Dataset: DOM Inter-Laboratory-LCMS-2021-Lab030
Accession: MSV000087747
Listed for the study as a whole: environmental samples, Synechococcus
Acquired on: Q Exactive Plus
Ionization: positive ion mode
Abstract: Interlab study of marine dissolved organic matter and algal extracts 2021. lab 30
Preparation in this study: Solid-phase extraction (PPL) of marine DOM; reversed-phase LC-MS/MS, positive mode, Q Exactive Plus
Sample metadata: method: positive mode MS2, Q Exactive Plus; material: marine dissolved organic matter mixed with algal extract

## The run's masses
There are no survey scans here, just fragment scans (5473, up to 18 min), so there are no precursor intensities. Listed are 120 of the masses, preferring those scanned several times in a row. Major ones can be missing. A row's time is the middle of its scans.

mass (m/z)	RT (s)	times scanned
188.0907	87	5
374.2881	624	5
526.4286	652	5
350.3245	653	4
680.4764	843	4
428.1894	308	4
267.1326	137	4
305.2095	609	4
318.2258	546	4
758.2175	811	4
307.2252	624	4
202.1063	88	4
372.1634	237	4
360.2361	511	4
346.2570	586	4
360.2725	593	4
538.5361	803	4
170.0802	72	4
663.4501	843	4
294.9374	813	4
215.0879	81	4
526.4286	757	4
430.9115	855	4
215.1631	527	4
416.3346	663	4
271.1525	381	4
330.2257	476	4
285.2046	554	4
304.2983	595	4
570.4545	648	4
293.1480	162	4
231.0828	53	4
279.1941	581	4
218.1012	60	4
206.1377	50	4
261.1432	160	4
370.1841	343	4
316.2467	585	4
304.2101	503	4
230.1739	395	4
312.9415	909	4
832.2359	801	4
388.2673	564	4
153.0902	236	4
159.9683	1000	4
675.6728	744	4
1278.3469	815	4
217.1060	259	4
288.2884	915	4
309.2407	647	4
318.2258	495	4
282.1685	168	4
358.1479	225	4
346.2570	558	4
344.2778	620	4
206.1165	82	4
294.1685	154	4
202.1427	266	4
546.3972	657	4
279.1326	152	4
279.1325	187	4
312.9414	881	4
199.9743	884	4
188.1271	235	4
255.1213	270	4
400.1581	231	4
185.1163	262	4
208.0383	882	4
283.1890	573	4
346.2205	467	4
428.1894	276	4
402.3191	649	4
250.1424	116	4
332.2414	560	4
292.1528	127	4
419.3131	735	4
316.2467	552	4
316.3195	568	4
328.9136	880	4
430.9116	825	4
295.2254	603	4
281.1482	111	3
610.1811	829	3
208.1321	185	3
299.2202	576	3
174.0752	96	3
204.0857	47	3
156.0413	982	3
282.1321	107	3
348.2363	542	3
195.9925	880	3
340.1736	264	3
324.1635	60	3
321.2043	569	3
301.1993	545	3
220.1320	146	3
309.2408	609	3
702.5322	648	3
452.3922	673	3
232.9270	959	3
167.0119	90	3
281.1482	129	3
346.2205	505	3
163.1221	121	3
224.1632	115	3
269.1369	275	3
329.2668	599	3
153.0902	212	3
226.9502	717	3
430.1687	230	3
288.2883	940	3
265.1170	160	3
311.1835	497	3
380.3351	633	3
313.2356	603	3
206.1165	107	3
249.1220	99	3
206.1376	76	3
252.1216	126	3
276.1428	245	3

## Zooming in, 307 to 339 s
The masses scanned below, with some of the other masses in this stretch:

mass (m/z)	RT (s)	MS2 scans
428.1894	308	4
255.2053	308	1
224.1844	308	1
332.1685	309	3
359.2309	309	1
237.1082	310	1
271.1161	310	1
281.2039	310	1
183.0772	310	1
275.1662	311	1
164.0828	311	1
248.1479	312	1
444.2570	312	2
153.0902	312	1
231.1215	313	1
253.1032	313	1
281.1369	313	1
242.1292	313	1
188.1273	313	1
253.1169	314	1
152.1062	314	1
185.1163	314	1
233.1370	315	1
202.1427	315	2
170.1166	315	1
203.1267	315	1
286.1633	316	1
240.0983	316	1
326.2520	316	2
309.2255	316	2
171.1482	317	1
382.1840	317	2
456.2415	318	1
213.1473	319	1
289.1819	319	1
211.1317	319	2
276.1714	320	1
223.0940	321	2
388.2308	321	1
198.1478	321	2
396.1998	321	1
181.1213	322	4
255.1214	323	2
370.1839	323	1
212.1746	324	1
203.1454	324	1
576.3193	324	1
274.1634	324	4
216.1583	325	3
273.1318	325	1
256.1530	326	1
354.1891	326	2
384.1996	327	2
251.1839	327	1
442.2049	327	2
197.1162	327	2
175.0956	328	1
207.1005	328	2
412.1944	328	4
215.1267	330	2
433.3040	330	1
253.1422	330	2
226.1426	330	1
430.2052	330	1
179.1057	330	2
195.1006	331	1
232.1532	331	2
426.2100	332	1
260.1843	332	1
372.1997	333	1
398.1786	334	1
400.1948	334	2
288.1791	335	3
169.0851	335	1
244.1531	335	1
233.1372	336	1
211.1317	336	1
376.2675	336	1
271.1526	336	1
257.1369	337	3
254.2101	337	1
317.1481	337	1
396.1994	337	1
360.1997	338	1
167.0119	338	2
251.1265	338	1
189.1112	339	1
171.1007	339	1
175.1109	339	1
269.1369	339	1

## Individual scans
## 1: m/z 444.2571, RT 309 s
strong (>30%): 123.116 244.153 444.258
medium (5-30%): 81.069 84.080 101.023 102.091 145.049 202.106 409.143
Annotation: Formula candidates: C22H38NO8+, score 0.70. Assuming C22H38NO8+: fragments: 244.153 C12H22NO4+, 202.106 C9H16NO4+, 145.049 C6H9O4+, 123.116 C9H15+, 101.023 C4H5O3+, 81.069 C6H9+.

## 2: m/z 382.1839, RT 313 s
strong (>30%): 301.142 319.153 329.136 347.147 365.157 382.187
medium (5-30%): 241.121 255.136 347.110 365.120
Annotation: Composition C19H28NO7+; not identified further.
Peak formulas, by exact mass: 382.187 = C19H28NO7+ precursor; 365.157 = C19H25O7+; 347.147 = C19H23O6+; 329.136 = C19H21O5+; 319.153 = C18H23O5+; 301.142 = C18H21O4+; 255.136 = C17H19O2+; 241.121 = C16H17O2+

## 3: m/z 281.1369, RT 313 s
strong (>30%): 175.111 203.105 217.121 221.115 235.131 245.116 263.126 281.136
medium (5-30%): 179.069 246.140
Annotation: Composition C15H21O5+; not identified further.
Peak formulas, by exact mass: 281.136 = C15H21O5+ precursor; 263.126 = C15H19O4+; 245.116 = C15H17O3+; 235.131 = C14H19O3+; 221.115 = C13H17O3+; 217.121 = C14H17O2+; 203.105 = C13H15O2+; 179.069 = C10H11O3+; 175.111 = C12H15O+

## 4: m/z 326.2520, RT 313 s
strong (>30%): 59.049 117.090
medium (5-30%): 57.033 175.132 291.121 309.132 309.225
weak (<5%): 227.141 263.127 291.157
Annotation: Likely PPG (5), CC(O)COC(C)COC(C)COC(C)COC(C)CO or a close isomer (C15H32O6, [M+NH4]+).
Candidates for C15H32O6 [M+NH4]+, with the chance of each: PPG (5), CC(O)COC(C)COC(C)COC(C)COC(C)CO (0.42); OCCCOCCCOCCCOCCCOCCCO (0.07); CC(O)COC(C)COCC(C)OCC(C)OCC(C)O (0.05); CC(O)COCC(C)OC(C)COCC(C)OC(C)CO (0.04); other (0.42)
Peak formulas, by exact mass: 309.225 = C15H33O6+; 175.132 = C9H19O3+; 117.090 = C6H13O2+; 59.049 = C3H7O+; 57.033 = C3H5O+

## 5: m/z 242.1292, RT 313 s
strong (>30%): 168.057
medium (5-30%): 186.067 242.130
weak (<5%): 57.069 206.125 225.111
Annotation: [M+H]+ of C13H20ClNO: threo-Dihydrobupropion, CC(NC(C)(C)C)C(O)c1cccc(Cl)c1.
Candidates for C13H20ClNO [M+H]+, with the chance of each: threo-Dihydrobupropion, CC(NC(C)(C)C)C(O)c1cccc(Cl)c1 (0.92); other (0.08)
Peak formulas, by exact mass: 242.130 = C13H21ClNO+ precursor; 186.067 = C9H13ClNO+ (piece *NC(C)C(O)c1cccc(Cl)c1); 168.057 = C9H11ClN+

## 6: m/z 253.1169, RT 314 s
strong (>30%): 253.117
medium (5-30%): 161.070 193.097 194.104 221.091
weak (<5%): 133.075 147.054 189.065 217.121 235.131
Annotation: Likely formula C12H16N2O4 ([M+H]+, ion C12H17N2O4+).
Candidates for C12H16N2O4 [M+H]+, with the chance of each: methyl 3-[5-(3-methoxy-3-oxopropyl)pyrazin-2-yl]propanoate, COC(=O)CCc1cnc(CCC(=O)OC)cn1 (0.11); other (0.89)
Peak formulas, by exact mass: 253.117 = C12H17N2O4+ precursor; 221.091 = C11H13N2O3+; 194.104 = C10H14N2O2+•; 189.065 = C10H9N2O2+; 161.070 = C9H9N2O+; 147.054 = C8H7N2O+; 133.075 = C8H9N2+

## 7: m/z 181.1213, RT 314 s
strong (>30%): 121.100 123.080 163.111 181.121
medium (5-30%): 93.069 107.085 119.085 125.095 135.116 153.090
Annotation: Composition C11H17O2+; not identified further. May be an in-source fragment.
Peak formulas, by exact mass: 181.121 = C11H17O2+ precursor; 163.111 = C11H15O+; 153.090 = C9H13O2+; 135.116 = C10H15+; 125.095 = C8H13O+; 123.080 = C8H11O+; 121.100 = C9H13+; 119.085 = C9H11+; 107.085 = C8H11+; 93.069 = C7H9+

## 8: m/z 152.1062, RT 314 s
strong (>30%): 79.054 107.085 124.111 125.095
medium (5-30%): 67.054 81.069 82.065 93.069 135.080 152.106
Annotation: Composition C9H14NO+; not identified further. May be an in-source fragment.
Peak formulas, by exact mass: 152.106 = C9H14NO+ precursor; 135.080 = C9H11O+; 125.095 = C8H13O+; 124.111 = C8H14N+; 107.085 = C8H11+; 93.069 = C7H9+; 82.065 = C5H8N+; 81.069 = C6H9+; 79.054 = C6H7+; 67.054 = C5H7+

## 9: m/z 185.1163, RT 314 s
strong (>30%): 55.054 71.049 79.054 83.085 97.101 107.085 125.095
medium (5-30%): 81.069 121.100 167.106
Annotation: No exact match. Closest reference: Azelaic acid, O=C(O)CCCCCCCC(=O)O ([M+H-H2O]+ 171.1016), shifted by +14.0157 (+CH2). (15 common, 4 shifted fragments) Ion formula C10H17O3+. Treat the relationship as a lead only.
Peak formulas, by exact mass: 125.095 = C8H13O+; 121.100 = C9H13+; 107.085 = C8H11+; 97.101 = C7H13+; 83.085 = C6H11+; 81.069 = C6H9+; 79.054 = C6H7+; 71.049 = C4H7O+; 55.054 = C4H7+

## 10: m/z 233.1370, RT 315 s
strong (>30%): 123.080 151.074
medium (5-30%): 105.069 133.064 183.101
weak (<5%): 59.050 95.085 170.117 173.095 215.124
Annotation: Likely formula C11H20O5 ([M+H]+, ion C11H21O5+).
Peak formulas, by exact mass: 183.101 = C10H15O3+; 151.074 = C9H11O2+; 133.064 = C9H9O+; 123.080 = C8H11O+; 105.069 = C8H9+

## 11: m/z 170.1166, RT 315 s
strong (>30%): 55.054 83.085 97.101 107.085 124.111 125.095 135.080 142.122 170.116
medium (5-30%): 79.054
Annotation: Composition C9H16NO2+; not identified further. May be an in-source fragment.
Peak formulas, by exact mass: 170.116 = C9H16NO2+ precursor; 142.122 = C8H16NO+; 135.080 = C9H11O+; 125.095 = C8H13O+; 124.111 = C8H14N+; 107.085 = C8H11+; 97.101 = C7H13+; 83.085 = C6H11+; 79.054 = C6H7+; 55.054 = C4H7+

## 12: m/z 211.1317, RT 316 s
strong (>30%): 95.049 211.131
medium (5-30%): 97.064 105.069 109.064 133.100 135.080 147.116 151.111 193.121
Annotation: Composition C12H19O3+; not identified further.
Peak formulas, by exact mass: 211.131 = C12H19O3+ precursor; 193.121 = C12H17O2+; 151.111 = C10H15O+; 147.116 = C11H15+; 135.080 = C9H11O+; 133.100 = C10H13+; 109.064 = C7H9O+; 105.069 = C8H9+; 97.064 = C6H9O+; 95.049 = C6H7O+

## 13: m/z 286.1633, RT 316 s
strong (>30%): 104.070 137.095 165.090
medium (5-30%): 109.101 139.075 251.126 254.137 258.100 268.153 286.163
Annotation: Composition C14H24NO5+; not identified further.
Peak formulas, by exact mass: 286.163 = C14H24NO5+ precursor; 268.153 = C14H22NO4+; 254.137 = C13H20NO4+; 251.126 = C14H19O4+; 165.090 = C10H13O2+; 139.075 = C8H11O2+; 137.095 = C9H13O+; 109.101 = C8H13+; 104.070 = C4H10NO2+

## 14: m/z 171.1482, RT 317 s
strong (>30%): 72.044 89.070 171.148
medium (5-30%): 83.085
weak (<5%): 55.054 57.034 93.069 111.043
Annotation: Likely formula C9H18N2O ([M+H]+, ion C9H19N2O+).
Candidates for C9H18N2O [M+H]+, with the chance of each: 3-Cyclohexyl-1,1-dimethylurea, CN(C)C(=O)NC1CCCCC1 (0.28); other (0.72)
Peak formulas, by exact mass: 171.148 = C9H19N2O+ precursor; 89.070 = C3H9N2O+; 83.085 = C6H11+; 72.044 = C3H6NO+; 55.054 = C4H7+

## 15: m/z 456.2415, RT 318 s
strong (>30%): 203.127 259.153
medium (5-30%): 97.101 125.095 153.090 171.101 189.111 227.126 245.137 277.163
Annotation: Likely formula C19H34O11 ([M+NH4]+, ion C19H38NO11+).
Peak formulas, by exact mass: 277.163 = C13H25O6+; 259.153 = C13H23O5+; 245.137 = C12H21O5+; 227.126 = C12H19O4+; 203.127 = C10H19O4+; 189.111 = C9H17O4+; 171.101 = C9H15O3+; 153.090 = C9H13O2+; 125.095 = C8H13O+; 97.101 = C7H13+

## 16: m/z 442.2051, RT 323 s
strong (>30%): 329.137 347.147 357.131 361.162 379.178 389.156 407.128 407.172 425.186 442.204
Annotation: Likely formula C21H28O9 ([M+NH4]+, ion C21H32NO9+).
Peak formulas, by exact mass: 442.204 = C21H32NO9+ precursor; 361.162 = C20H25O6+; 357.131 = C20H21O6+; 347.147 = C19H23O6+; 329.137 = C19H21O5+

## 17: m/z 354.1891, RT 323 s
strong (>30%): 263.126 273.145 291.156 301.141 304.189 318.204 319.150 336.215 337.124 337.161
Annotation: Likely formula C18H24O6 ([M+NH4]+, ion C18H28NO6+).

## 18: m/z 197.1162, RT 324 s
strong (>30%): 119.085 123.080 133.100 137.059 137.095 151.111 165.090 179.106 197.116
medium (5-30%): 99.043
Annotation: Likely formula C11H16O3 ([M+H]+, ion C11H17O3+).
Candidates for C11H16O3 [M+H]+, with the chance of each: Loliolide, CC1(C)CC(O)CC2(C)OC(=O)C=C12 (0.14); other (0.86)
Peak formulas, by exact mass: 197.116 = C11H17O3+ precursor; 179.106 = C11H15O2+; 165.090 = C10H13O2+; 151.111 = C10H15O+; 137.095 = C9H13O+; 137.059 = C8H9O2+; 133.100 = C10H13+; 123.080 = C8H11O+; 119.085 = C9H11+; 99.043 = C5H7O2+

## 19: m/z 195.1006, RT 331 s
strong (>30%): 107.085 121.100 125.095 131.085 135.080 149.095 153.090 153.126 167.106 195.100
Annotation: Composition C11H15O3+; not identified further.
Peak formulas, by exact mass: 195.100 = C11H15O3+ precursor; 167.106 = C10H15O2+; 153.090 = C9H13O2+; 149.095 = C10H13O+; 135.080 = C9H11O+; 131.085 = C10H11+; 125.095 = C8H13O+; 121.100 = C9H13+; 107.085 = C8H11+

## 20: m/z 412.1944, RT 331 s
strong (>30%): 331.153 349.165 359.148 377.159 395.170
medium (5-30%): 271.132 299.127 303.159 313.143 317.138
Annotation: Likely formula C20H26O8 ([M+NH4]+, ion C20H30NO8+).

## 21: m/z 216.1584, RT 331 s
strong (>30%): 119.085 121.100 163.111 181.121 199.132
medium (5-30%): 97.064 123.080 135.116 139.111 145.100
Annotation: Likely formula C11H18O3 ([M+NH4]+, ion C11H22NO3+).
Candidates for C11H18O3 [M+NH4]+, with the chance of each: 5-(6-oxoheptyl)oxolan-2-one, CC(=O)CCCCCC1CCC(=O)O1 (0.30); undecane-2,5,10-trione, CC(=O)CCCCC(=O)CCC(C)=O (0.12); CC(=O)CCCCC1OC(=O)CC1C (in silico) (0.04); other (0.54)
Peak formulas, by exact mass: 199.132 = C11H19O3+; 181.121 = C11H17O2+; 163.111 = C11H15O+; 145.100 = C11H13+; 139.111 = C9H15O+; 135.116 = C10H15+; 123.080 = C8H11O+; 121.100 = C9H13+; 119.085 = C9H11+; 97.064 = C6H9O+

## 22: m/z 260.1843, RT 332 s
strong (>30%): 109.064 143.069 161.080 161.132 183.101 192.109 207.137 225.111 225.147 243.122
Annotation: Composition C13H26NO4+; not identified further.
Peak formulas, by exact mass: 225.147 = C13H21O3+; 207.137 = C13H19O2+; 183.101 = C10H15O3+; 161.132 = C12H17+; 161.080 = C7H13O4+; 143.069 = C7H11O3+; 109.064 = C7H9O+

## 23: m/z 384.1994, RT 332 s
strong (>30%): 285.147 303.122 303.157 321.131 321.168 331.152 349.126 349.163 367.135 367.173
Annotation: Precursor loses NH3 to 367.173, H2O + NH3 to 349.163. Formula candidates: C19H30NO7+, score 0.89. If right, neutral C19H26O7, [M+NH4]+. Assuming C19H30NO7+: peaks explained: 367.173 C19H27O7+, 349.163 C19H25O6+, 331.152 C19H23O5+, 321.168 C18H25O5+, 321.131 C17H21O6+, 303.157 C18H23O4+, 303.122 C17H19O5+, 285.147 C18H21O3+.

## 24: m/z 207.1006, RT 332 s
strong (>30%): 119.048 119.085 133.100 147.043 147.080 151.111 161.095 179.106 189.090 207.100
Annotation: Composition C12H15O3+; not identified further.
Peak formulas, by exact mass: 207.100 = C12H15O3+ precursor; 189.090 = C12H13O2+; 179.106 = C11H15O2+; 161.095 = C11H13O+; 151.111 = C10H15O+; 147.080 = C10H11O+; 147.043 = C9H7O2+; 133.100 = C10H13+; 119.085 = C9H11+; 119.048 = C8H7O+

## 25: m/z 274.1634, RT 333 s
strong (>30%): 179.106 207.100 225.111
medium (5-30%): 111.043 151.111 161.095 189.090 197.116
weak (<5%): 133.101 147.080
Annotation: Composition C13H24NO5+; not identified further.
Peak formulas, by exact mass: 225.111 = C12H17O4+; 207.100 = C12H15O3+; 197.116 = C11H17O3+; 189.090 = C12H13O2+; 179.106 = C11H15O2+; 161.095 = C11H13O+; 151.111 = C10H15O+; 147.080 = C10H11O+; 111.043 = C6H7O2+

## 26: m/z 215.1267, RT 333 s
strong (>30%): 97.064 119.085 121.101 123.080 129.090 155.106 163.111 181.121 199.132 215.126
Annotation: Composition C11H19O4+; not identified further.
Peak formulas, by exact mass: 215.126 = C11H19O4+ precursor; 155.106 = C9H15O2+; 129.090 = C7H13O2+; 123.080 = C8H11O+; 121.101 = C9H13+; 119.085 = C9H11+; 97.064 = C6H9O+

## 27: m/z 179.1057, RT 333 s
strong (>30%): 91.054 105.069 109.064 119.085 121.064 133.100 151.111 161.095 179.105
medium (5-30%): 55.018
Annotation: Composition C11H15O2+; not identified further.
Peak formulas, by exact mass: 179.105 = C11H15O2+ precursor; 161.095 = C11H13O+; 151.111 = C10H15O+; 133.100 = C10H13+; 121.064 = C8H9O+; 119.085 = C9H11+; 109.064 = C7H9O+; 105.069 = C8H9+; 91.054 = C7H7+; 55.018 = C3H3O+

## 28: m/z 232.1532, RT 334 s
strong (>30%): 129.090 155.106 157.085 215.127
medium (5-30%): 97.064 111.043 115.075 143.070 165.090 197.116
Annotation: Composition C11H22NO4+; not identified further.
Peak formulas, by exact mass: 215.127 = C11H19O4+; 197.116 = C11H17O3+; 165.090 = C10H13O2+; 157.085 = C8H13O3+; 155.106 = C9H15O2+; 143.070 = C7H11O3+; 129.090 = C7H13O2+; 115.075 = C6H11O2+; 111.043 = C6H7O2+; 97.064 = C6H9O+

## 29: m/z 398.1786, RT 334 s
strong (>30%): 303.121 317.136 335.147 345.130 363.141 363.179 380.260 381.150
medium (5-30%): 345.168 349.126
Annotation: Likely formula C19H24O8 ([M+NH4]+, ion C19H28NO8+).
Peak formulas, by exact mass: 363.141 = C19H23O7+; 349.126 = C18H21O7+; 345.130 = C19H21O6+; 335.147 = C18H23O6+; 317.136 = C18H21O5+; 303.121 = C17H19O5+

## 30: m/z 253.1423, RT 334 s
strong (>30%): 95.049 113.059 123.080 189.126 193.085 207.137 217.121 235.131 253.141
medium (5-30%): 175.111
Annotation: Composition C14H21O4+; not identified further.
Peak formulas, by exact mass: 253.141 = C14H21O4+ precursor; 235.131 = C14H19O3+; 217.121 = C14H17O2+; 207.137 = C13H19O2+; 193.085 = C11H13O3+; 189.126 = C13H17O+; 175.111 = C12H15O+; 123.080 = C8H11O+; 113.059 = C6H9O2+; 95.049 = C6H7O+

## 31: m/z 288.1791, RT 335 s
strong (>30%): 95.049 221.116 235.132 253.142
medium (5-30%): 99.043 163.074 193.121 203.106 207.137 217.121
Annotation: Composition C14H26NO5+; not identified further.
Peak formulas, by exact mass: 253.142 = C14H21O4+; 235.132 = C14H19O3+; 221.116 = C13H17O3+; 217.121 = C14H17O2+; 207.137 = C13H19O2+; 203.106 = C13H15O2+; 193.121 = C12H17O2+; 99.043 = C5H7O2+; 95.049 = C6H7O+

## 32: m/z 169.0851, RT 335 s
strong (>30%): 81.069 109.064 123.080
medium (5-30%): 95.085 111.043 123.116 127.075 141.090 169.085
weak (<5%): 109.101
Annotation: Composition C9H13O3+; not identified further.
Peak formulas, by exact mass: 169.085 = C9H13O3+ precursor; 141.090 = C8H13O2+; 127.075 = C7H11O2+; 123.080 = C8H11O+; 111.043 = C6H7O2+; 109.064 = C7H9O+; 95.085 = C7H11+; 81.069 = C6H9+

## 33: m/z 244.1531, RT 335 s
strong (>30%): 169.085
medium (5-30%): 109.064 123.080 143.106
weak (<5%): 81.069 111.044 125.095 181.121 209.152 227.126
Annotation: Composition C12H22NO4+; not identified further.
Peak formulas, by exact mass: 227.126 = C12H19O4+; 169.085 = C9H13O3+; 143.106 = C8H15O2+; 123.080 = C8H11O+; 109.064 = C7H9O+

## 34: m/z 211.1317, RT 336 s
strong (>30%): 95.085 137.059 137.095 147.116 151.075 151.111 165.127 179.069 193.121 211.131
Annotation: Likely formula C12H18O3 ([M+H]+, ion C12H19O3+).
Peak formulas, by exact mass: 211.131 = C12H19O3+ precursor; 193.121 = C12H17O2+; 165.127 = C11H17O+; 151.111 = C10H15O+; 151.075 = C9H11O2+; 147.116 = C11H15+; 137.095 = C9H13O+; 137.059 = C8H9O2+; 95.085 = C7H11+

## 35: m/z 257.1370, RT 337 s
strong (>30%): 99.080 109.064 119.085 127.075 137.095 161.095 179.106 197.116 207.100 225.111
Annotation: Composition C13H21O5+; not identified further.
Peak formulas, by exact mass: 225.111 = C12H17O4+; 207.100 = C12H15O3+; 197.116 = C11H17O3+; 179.106 = C11H15O2+; 161.095 = C11H13O+; 137.095 = C9H13O+; 127.075 = C7H11O2+; 119.085 = C9H11+; 109.064 = C7H9O+; 99.080 = C6H11O+

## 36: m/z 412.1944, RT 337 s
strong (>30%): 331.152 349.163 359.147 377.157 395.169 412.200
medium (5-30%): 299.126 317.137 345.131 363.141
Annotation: Likely formula C20H26O8 ([M+NH4]+, ion C20H30NO8+).
Peak formulas, by exact mass: 377.157 = C20H25O7+; 363.141 = C19H23O7+; 359.147 = C20H23O6+; 349.163 = C19H25O6+; 345.131 = C19H21O6+; 331.152 = C19H23O5+; 317.137 = C18H21O5+; 299.126 = C18H19O4+

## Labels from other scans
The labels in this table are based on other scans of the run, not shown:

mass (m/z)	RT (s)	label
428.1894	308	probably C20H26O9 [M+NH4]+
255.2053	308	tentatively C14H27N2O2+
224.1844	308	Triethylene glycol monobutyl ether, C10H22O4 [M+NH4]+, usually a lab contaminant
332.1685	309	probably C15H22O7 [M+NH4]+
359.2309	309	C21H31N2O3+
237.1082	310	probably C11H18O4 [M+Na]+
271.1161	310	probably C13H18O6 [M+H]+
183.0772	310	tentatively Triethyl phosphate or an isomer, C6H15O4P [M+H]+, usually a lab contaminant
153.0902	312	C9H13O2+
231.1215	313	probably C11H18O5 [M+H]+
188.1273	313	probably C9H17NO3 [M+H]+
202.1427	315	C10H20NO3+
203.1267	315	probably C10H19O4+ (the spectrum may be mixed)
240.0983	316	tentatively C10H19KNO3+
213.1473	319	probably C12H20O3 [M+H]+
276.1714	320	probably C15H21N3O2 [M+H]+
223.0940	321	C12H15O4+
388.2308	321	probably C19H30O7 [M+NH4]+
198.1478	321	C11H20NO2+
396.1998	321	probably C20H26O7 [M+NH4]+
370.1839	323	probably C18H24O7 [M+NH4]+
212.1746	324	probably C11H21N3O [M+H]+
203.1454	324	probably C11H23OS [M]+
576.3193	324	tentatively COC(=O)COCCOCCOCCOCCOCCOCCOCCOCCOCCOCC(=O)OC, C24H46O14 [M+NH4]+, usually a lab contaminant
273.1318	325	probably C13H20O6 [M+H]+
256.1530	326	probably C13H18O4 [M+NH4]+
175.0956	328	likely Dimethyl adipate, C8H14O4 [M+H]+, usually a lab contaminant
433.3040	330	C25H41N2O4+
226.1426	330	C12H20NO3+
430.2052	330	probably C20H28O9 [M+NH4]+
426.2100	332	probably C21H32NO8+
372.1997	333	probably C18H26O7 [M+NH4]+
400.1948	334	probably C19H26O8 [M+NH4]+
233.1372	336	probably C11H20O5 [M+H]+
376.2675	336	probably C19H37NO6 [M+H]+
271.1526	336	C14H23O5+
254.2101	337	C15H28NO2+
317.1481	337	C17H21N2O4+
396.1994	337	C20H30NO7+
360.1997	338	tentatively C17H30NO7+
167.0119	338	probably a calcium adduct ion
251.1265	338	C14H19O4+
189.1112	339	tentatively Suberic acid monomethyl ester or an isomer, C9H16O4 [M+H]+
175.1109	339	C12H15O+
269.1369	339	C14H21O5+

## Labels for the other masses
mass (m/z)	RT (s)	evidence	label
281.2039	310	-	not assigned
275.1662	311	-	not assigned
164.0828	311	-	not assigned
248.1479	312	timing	probably [M+NH4]+ of the molecule that gives 231.1215 (C11H18O5)
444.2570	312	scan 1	not assigned
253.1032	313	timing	probably [M+Na]+ of the molecule that gives 231.1215 (C11H18O5)
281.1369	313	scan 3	C15H21O5+
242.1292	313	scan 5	threo-Dihydrobupropion, C13H20ClNO [M+H]+
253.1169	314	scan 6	probably C12H16N2O4 [M+H]+
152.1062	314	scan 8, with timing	probably [M+H-2H2O]+ of the molecule that gives 188.1273 (C9H17NO3)
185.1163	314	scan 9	C10H17O3+
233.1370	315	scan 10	probably C11H20O5 [M+H]+
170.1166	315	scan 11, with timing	probably [M+H-H2O]+ of the molecule that gives 188.1273 (C9H17NO3)
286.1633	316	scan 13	C14H24NO5+
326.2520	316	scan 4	likely PPG (5) or an isomer, C15H32O6 [M+NH4]+, usually a lab contaminant
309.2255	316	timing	probably [M+H]+ of the molecule that gives 326.2520 (likely PPG (5) or an isomer), usually a lab contaminant
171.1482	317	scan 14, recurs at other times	probably C9H18N2O [M+H]+ (perhaps background, or a peak's tail)
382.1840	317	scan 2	C19H28NO7+
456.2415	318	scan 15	probably C19H34O11 [M+NH4]+
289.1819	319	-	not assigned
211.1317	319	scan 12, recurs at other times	C12H19O3+ (perhaps background, or a peak's tail)
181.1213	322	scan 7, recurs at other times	C11H17O2+ (perhaps background, or a peak's tail)
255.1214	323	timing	probably [M+H-H2O]+ of the molecule that gives 273.1318 (C13H20O6)
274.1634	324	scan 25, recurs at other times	C13H24NO5+ (perhaps background, or a peak's tail)
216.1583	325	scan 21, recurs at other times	probably C11H18O3 [M+NH4]+ (perhaps background, or a peak's tail)
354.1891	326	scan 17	probably C18H24O6 [M+NH4]+
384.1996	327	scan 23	not assigned
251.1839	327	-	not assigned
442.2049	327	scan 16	probably C21H28O9 [M+NH4]+
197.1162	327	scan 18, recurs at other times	probably C11H16O3 [M+H]+ (perhaps background, or a peak's tail)
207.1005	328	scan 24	C12H15O3+
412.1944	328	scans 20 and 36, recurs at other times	probably C20H26O8 [M+NH4]+ (perhaps background, or a peak's tail)
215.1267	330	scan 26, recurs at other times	C11H19O4+ (perhaps background, or a peak's tail)
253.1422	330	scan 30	C14H21O4+
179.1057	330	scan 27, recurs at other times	C11H15O2+ (perhaps background, or a peak's tail)
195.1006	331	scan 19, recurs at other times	C11H15O3+ (perhaps background, or a peak's tail)
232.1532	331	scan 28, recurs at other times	C11H22NO4+ (perhaps background, or a peak's tail)
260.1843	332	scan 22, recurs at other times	C13H26NO4+ (perhaps background, or a peak's tail)
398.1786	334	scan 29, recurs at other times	probably C19H24O8 [M+NH4]+ (perhaps background, or a peak's tail)
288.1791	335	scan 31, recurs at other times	C14H26NO5+ (perhaps background, or a peak's tail)
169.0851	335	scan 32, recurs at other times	C9H13O3+ (perhaps background, or a peak's tail)
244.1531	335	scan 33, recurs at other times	C12H22NO4+ (perhaps background, or a peak's tail)
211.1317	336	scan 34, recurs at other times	probably C12H18O3 [M+H]+ (perhaps background, or a peak's tail)
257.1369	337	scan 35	C13H21O5+
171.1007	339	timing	probably [M+H-H2O]+ of the molecule that gives 189.1112 (tentatively Suberic acid monomethyl ester or an isomer)

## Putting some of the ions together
- At 313 s, 3 masses probably come from one molecule, C11H18O5: 231.1215 [M+H]+, 253.1032 [M+Na]+ and 248.1479 [M+NH4]+.
- At 313 s, 3 masses probably come from one molecule, C9H17NO3: 188.1273 [M+H]+, 170.1166 [M+H-H2O]+ and 152.1062 [M+H-2H2O]+.
- At 316 s, 2 masses probably come from one molecule, likely PPG (5) or an isomer (C15H32O6), usually a lab contaminant: 326.2520 [M+NH4]+ and 309.2255 [M+H]+.
- At 325 s, 2 masses probably come from one molecule, C13H20O6: 273.1318 [M+H]+ and 255.1214 [M+H-H2O]+.
- At 339 s, 2 masses probably come from one molecule, tentatively Suberic acid monomethyl ester or an isomer (C9H16O4): 189.1112 [M+H]+ and 171.1007 [M+H-H2O]+.